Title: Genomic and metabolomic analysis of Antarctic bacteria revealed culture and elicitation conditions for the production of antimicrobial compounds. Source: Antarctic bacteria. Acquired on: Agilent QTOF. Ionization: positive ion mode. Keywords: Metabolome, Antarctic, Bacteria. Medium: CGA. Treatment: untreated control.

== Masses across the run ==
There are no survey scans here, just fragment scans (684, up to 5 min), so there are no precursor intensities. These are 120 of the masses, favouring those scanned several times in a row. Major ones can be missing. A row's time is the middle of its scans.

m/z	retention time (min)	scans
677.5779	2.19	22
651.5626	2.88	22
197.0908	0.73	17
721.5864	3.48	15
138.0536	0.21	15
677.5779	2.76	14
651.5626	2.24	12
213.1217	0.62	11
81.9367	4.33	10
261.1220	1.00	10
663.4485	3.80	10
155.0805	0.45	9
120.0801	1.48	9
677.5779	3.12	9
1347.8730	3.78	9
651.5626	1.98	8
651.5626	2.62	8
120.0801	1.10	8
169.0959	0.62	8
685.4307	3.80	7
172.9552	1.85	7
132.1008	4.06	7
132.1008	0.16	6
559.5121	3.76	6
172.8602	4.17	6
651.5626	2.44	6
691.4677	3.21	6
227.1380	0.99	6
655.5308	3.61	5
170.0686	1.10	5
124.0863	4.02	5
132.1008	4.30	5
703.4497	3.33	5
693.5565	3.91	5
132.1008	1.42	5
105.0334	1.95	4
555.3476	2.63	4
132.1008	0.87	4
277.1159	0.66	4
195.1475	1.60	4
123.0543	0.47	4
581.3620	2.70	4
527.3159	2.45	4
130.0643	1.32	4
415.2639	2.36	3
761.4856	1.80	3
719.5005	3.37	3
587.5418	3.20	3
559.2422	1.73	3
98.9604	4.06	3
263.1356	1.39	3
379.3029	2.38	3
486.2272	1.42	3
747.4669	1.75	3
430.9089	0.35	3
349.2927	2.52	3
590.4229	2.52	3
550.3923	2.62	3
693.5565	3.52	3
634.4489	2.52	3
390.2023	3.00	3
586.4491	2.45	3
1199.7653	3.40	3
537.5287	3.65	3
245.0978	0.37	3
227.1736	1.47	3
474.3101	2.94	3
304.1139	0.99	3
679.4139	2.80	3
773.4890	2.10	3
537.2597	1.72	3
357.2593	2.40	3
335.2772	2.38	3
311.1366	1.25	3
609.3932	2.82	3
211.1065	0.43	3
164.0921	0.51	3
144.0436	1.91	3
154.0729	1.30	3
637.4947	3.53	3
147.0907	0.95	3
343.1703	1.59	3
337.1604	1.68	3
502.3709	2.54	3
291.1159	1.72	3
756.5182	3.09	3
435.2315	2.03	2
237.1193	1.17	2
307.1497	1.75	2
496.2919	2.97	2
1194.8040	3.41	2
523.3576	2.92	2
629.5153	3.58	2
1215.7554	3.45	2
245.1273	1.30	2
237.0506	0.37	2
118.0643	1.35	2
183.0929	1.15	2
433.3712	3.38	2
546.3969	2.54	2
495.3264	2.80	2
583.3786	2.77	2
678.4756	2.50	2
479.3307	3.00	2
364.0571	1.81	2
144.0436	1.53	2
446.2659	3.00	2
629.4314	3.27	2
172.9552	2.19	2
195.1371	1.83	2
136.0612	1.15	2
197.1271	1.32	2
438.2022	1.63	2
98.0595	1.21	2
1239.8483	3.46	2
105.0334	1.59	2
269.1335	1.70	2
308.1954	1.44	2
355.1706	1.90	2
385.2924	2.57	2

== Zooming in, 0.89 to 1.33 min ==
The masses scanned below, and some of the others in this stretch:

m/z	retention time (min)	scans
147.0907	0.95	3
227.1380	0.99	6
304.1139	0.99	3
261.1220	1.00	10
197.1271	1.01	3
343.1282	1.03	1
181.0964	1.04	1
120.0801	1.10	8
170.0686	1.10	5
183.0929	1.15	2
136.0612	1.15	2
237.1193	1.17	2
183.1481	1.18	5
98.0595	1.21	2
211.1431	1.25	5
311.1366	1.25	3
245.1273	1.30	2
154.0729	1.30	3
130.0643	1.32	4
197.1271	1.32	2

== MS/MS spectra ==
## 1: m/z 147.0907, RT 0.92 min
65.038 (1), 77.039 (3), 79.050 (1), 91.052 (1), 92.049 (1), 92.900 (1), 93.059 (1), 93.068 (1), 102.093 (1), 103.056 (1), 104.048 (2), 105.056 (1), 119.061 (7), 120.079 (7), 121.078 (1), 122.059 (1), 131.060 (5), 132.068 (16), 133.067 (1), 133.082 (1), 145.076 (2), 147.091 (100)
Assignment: Ion C9H11N2+, likely [M+H]+ of C9H10N2; structure open.
Ranked candidates for C9H10N2 [M+H]+:
- Dimethylbenzimidazole, Cc1cc2nc[nH]c2cc1C, p=0.46
- other, p=0.54
Fragment ions:
- m/z 65.038 C5H5+ loss of C4H6N2
- m/z 77.039 C6H5+ loss of C3H6N2
- m/z 91.052 C7H7+ loss of C2H4N2
- m/z 92.049 C6H6N+ loss of C3H5N
- m/z 93.068 C7H9+ loss of C2H2N2
- m/z 103.056 C8H7+ loss of CH4N2
- m/z 104.048 C7H6N+ loss of C2H5N
- m/z 119.061 C7H7N2+ loss of C2H4
- m/z 120.079 C8H10N+ loss of HCN
- m/z 131.060 C8H7N2+ loss of CH4
- m/z 147.091 C9H11N2+ precursor

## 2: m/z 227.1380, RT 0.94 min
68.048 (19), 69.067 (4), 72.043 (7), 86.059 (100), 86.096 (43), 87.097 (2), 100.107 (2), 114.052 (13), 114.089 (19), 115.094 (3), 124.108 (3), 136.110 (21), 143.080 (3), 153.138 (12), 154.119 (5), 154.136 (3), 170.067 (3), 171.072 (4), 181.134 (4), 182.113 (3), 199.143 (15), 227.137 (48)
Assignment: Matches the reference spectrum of cyclo(L-Leu-L-4-Hyp). Formula C11H18N2O3, ion [M+H]+, structure CC(C)CC1NC(=O)C2CC(O)CN2C1=O. Regioisomers cannot be ruled out by MS2. Class: Organic acids and derivatives / Carboxylic acids and derivatives.
Fragment ions:
- m/z 68.048 C4H6N+
- m/z 72.043 C3H6NO+
- m/z 86.059 C4H8NO+
- m/z 86.096 C5H12N+
- m/z 114.089 C6H12NO+
- m/z 143.080 C6H11N2O2+ loss of C5H8O
- m/z 153.138 C9H17N2+ loss of C2H2O3
- m/z 181.134 C10H17N2O+ loss of CH2O2
- m/z 199.143 C10H19N2O2+ loss of CO
- m/z 227.137 C11H19N2O3+ precursor

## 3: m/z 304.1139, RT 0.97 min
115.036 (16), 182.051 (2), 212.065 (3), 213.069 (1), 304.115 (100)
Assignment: Best ion formula, uncertain: C14H19NNaO5+. A better scan would help confirm this.
Fragment ions:
- m/z 115.036 C3H8NaO3+
- m/z 304.115 C14H19NNaO5+ precursor

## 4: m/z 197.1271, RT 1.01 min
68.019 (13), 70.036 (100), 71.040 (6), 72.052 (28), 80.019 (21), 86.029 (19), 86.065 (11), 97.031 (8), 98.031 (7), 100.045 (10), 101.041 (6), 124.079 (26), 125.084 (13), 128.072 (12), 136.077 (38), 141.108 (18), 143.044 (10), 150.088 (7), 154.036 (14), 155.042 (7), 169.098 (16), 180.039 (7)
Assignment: Ion formula C10H17N2O2+; adduct and structure open. A better scan would help confirm this. Some main peaks are unassigned, so the spectrum may be mixed.

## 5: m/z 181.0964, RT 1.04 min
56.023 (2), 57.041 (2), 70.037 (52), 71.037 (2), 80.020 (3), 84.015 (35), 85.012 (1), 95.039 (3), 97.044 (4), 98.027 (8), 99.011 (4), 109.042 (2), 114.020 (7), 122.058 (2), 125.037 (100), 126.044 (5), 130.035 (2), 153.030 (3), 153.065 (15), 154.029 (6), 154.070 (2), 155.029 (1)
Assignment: Ion formula C9H13N2O2+; adduct and structure open. A better scan would help confirm this. Some main peaks are unassigned, so the spectrum may be mixed.

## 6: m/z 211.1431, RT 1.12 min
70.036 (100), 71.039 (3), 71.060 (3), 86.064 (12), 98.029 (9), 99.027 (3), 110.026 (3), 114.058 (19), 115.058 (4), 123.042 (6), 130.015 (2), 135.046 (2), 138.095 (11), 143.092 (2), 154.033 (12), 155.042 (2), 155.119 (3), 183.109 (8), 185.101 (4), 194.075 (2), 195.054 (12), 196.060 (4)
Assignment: Best ion formula, uncertain: C11H19N2O2+. Some main peaks are unassigned, so the spectrum may be mixed.

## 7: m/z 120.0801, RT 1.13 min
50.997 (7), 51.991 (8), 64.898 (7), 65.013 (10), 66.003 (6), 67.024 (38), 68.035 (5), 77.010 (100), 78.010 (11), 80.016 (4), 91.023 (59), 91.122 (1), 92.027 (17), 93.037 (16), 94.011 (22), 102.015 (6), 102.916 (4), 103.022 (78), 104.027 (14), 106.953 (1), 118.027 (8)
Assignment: Best ion formula, uncertain: C8H10N+. Some main peaks are unassigned, so the spectrum may be mixed.

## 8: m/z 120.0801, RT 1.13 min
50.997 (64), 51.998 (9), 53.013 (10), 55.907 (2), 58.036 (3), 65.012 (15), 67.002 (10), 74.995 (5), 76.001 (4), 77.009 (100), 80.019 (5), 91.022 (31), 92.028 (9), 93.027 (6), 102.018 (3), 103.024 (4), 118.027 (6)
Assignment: Best ion formula, uncertain: C8H10N+. A better scan would help confirm this. Some main peaks are unassigned, so the spectrum may be mixed.

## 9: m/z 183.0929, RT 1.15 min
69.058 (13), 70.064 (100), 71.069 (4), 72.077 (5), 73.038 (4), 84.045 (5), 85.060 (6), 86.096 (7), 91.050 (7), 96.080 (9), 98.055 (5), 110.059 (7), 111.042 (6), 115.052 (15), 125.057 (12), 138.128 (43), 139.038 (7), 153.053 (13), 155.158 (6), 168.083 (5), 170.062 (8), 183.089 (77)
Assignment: Ion formula C12H11N2+; adduct and structure open. A better scan would help confirm this.

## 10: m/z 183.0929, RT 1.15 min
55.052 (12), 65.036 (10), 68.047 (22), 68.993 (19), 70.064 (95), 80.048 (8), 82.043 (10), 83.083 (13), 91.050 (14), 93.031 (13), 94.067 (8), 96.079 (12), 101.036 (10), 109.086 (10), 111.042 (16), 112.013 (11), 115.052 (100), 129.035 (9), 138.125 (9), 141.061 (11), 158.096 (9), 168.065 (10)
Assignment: Ion formula C12H11N2+; adduct and structure open. A better scan would help confirm this.

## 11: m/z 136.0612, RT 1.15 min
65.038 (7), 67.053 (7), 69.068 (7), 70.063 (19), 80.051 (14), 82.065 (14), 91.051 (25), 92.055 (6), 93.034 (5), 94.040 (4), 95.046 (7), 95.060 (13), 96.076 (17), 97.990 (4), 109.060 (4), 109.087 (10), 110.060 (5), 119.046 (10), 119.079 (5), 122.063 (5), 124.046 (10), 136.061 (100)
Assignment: Best ion formula, uncertain: C5H6N5+.

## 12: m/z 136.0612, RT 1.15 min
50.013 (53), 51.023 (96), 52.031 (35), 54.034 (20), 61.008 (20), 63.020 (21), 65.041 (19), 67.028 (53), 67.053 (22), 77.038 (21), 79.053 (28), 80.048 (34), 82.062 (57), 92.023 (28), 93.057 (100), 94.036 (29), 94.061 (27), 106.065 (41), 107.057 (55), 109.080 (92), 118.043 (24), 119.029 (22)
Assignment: Best ion formula, uncertain: C5H6N5+. Some main peaks are unassigned, so the spectrum may be mixed.

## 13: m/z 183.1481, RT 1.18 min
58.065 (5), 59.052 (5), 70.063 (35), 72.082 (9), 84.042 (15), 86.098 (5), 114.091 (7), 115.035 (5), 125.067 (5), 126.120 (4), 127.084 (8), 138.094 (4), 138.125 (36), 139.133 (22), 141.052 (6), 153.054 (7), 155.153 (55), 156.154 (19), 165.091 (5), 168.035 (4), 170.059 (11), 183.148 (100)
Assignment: Best ion formula, uncertain: C10H19N2O+.

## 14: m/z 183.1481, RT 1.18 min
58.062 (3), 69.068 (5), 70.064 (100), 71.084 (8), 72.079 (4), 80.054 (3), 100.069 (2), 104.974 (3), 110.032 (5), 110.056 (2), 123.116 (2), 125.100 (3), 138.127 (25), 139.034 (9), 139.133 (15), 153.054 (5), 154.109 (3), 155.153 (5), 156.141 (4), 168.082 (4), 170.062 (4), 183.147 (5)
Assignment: Ion C10H19N2O+, likely [M+H]+ of C10H18N2O; structure open. Likely class: Carboxylic acids and derivatives.
Fragment ions:
- m/z 69.068 C5H9+
- m/z 70.064 C4H8N+
- m/z 71.084 C5H11+
- m/z 138.127 C9H16N+ loss of CH3NO
- m/z 155.153 C9H19N2+ loss of CO
- m/z 183.147 C10H19N2O+ precursor

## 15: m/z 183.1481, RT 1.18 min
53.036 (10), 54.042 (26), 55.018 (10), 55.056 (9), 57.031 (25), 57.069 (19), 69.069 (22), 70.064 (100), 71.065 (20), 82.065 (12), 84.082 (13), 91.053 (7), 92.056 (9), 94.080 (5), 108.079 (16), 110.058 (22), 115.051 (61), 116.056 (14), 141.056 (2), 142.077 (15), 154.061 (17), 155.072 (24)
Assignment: Best ion formula, uncertain: C10H19N2O+. A better scan would help confirm this. Some main peaks are unassigned, so the spectrum may be mixed.

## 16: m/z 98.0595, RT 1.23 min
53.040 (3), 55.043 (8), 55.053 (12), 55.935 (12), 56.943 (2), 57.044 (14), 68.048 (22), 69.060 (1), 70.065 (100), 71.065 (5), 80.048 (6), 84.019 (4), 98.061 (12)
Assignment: Ion formula C5H8NO+; adduct and structure open.
Fragment ions:
- m/z 55.053 C4H7+ loss of HNCO
- m/z 68.048 C4H6N+ loss of CH2O
- m/z 70.065 C4H8N+ loss of CO
- m/z 80.048 C5H6N+ loss of H2O
- m/z 98.061 C5H8NO+ precursor

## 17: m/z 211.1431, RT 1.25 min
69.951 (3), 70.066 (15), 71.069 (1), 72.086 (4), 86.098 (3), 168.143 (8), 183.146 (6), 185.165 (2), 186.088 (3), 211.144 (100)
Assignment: Tentatively Cyclo(proline-leucine), CC(C)CC1NC(=O)C2CCCN2C1=O or a related isomer (C11H18N2O2, [M+H]+).

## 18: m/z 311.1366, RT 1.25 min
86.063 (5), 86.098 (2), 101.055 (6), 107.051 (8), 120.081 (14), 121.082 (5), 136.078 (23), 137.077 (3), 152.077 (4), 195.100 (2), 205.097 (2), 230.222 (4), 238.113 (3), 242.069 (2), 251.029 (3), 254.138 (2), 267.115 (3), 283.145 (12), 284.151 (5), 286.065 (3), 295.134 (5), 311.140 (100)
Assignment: Best ion formula, uncertain: C18H19N2O3+.

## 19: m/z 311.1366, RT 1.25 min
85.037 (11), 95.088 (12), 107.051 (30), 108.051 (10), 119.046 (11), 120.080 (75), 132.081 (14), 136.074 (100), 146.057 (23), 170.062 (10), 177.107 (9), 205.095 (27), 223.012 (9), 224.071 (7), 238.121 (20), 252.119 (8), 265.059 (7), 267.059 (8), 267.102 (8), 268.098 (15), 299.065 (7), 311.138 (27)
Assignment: Best ion formula, uncertain: C18H19N2O3+.
Ranked candidates for C18H18N2O3 [M+H]+:
- cyclo(L-Tyr-Phe), O=C1NC(Cc2ccc(O)cc2)C(=O)NC1Cc1ccccc1, p=0.21
- other, p=0.79
Fragment ions:
- m/z 120.080 C8H10N+
- m/z 132.081 C9H10N+
- m/z 136.074 C8H10NO+
- m/z 205.095 C11H13N2O2+
- m/z 224.071 C14H10NO2+ loss of C4H9NO
- m/z 238.121 C16H16NO+ loss of C2H3NO2
- m/z 267.102 C17H15O3+ loss of CH4N2
- m/z 268.098 C16H14NO3+ loss of C2H5N
- m/z 311.138 C18H19N2O3+ precursor

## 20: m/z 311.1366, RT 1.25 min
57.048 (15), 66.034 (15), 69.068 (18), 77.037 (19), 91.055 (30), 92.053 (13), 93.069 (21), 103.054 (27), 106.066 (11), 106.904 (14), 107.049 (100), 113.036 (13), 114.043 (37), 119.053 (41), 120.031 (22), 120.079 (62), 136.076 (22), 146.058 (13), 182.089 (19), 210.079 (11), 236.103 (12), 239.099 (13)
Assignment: Ion C18H19N2O3+, likely [M+H]+ of C18H18N2O3; structure open.
Ranked candidates for C18H18N2O3 [M+H]+:
- cyclo(L-Tyr-Phe), O=C1NC(Cc2ccc(O)cc2)C(=O)NC1Cc1ccccc1, p=0.32
- 7-hydroxy-cis-L(-)-3,6-dibenzyl-2,5-dioxopiperazine, O=C1NC(C(O)c2ccccc2)C(=O)NC1Cc1ccccc1, p=0.03
- other, p=0.65
Fragment ions:
- m/z 66.034 C4H4N+
- m/z 69.068 C5H9+
- m/z 91.055 C7H7+
- m/z 93.069 C7H9+
- m/z 103.054 C8H7+
- m/z 106.066 C7H8N+
- m/z 107.049 C7H7O+
- m/z 113.036 C4H5N2O2+
- m/z 120.079 C8H10N+
- m/z 136.076 C8H10NO+
- m/z 146.058 C9H8NO+

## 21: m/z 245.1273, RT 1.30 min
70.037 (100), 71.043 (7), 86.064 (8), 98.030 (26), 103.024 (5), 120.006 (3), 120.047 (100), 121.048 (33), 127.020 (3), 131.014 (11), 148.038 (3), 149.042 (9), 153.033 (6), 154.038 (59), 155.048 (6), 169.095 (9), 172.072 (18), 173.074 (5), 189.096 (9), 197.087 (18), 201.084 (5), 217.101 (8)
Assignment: Best ion formula, uncertain: C14H17N2O2+. A better scan would help confirm this. Some main peaks are unassigned, so the spectrum may be mixed.

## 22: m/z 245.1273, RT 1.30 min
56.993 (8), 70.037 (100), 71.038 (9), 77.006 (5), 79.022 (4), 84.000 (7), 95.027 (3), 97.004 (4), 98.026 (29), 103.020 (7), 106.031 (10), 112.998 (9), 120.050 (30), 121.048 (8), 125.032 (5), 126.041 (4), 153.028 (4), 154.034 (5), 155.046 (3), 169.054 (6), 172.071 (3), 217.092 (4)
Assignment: Best ion formula, uncertain: C14H17N2O2+. A better scan would help confirm this. Some main peaks are unassigned, so the spectrum may be mixed.

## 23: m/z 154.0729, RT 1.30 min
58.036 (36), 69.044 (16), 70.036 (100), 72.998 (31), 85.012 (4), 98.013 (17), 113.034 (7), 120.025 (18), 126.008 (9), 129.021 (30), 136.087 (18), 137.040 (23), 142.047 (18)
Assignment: Best ion formula, uncertain: C5H8N5O+. A better scan would help confirm this.

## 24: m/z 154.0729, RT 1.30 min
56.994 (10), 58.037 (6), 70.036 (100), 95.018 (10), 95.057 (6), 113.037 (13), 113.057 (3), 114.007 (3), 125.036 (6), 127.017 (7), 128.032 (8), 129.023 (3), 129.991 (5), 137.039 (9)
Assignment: Best ion formula, uncertain: C5H8N5O+. A better scan would help confirm this. Some main peaks are unassigned, so the spectrum may be mixed.

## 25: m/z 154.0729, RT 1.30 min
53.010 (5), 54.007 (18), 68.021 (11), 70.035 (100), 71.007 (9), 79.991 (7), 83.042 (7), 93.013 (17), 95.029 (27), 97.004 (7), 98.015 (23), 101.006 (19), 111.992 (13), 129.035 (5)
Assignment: Best ion formula, uncertain: C5H8N5O+. A better scan would help confirm this. Some main peaks are unassigned, so the spectrum may be mixed.

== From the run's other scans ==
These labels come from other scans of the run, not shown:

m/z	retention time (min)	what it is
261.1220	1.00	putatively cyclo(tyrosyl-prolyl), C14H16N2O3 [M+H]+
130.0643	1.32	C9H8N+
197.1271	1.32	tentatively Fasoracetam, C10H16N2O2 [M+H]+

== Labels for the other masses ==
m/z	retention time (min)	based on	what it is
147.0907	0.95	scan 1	probably C9H10N2 [M+H]+
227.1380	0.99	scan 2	putatively cyclo(L-Leu-L-4-Hyp) or an isomer, C11H18N2O3 [M+H]+
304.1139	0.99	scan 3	tentatively C14H19NNaO5+
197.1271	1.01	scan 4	probably C10H17N2O2+ (the spectrum may be mixed)
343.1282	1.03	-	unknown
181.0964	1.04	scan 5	probably C9H13N2O2+ (the spectrum may be mixed)
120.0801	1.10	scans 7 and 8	tentatively C8H10N+ (the spectrum may be mixed)
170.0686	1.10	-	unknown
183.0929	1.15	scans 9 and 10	probably C12H11N2+
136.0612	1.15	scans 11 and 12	tentatively C5H6N5+
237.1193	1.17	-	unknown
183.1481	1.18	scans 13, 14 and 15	probably C10H18N2O [M+H]+
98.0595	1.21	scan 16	C5H8NO+
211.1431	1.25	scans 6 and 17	tentatively Cyclo(proline-leucine) or an isomer, C11H18N2O2 [M+H]+
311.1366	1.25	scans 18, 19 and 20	probably C18H18N2O3 [M+H]+
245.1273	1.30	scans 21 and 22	tentatively C14H17N2O2+ (the spectrum may be mixed)
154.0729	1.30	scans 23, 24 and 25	tentatively C5H8N5O+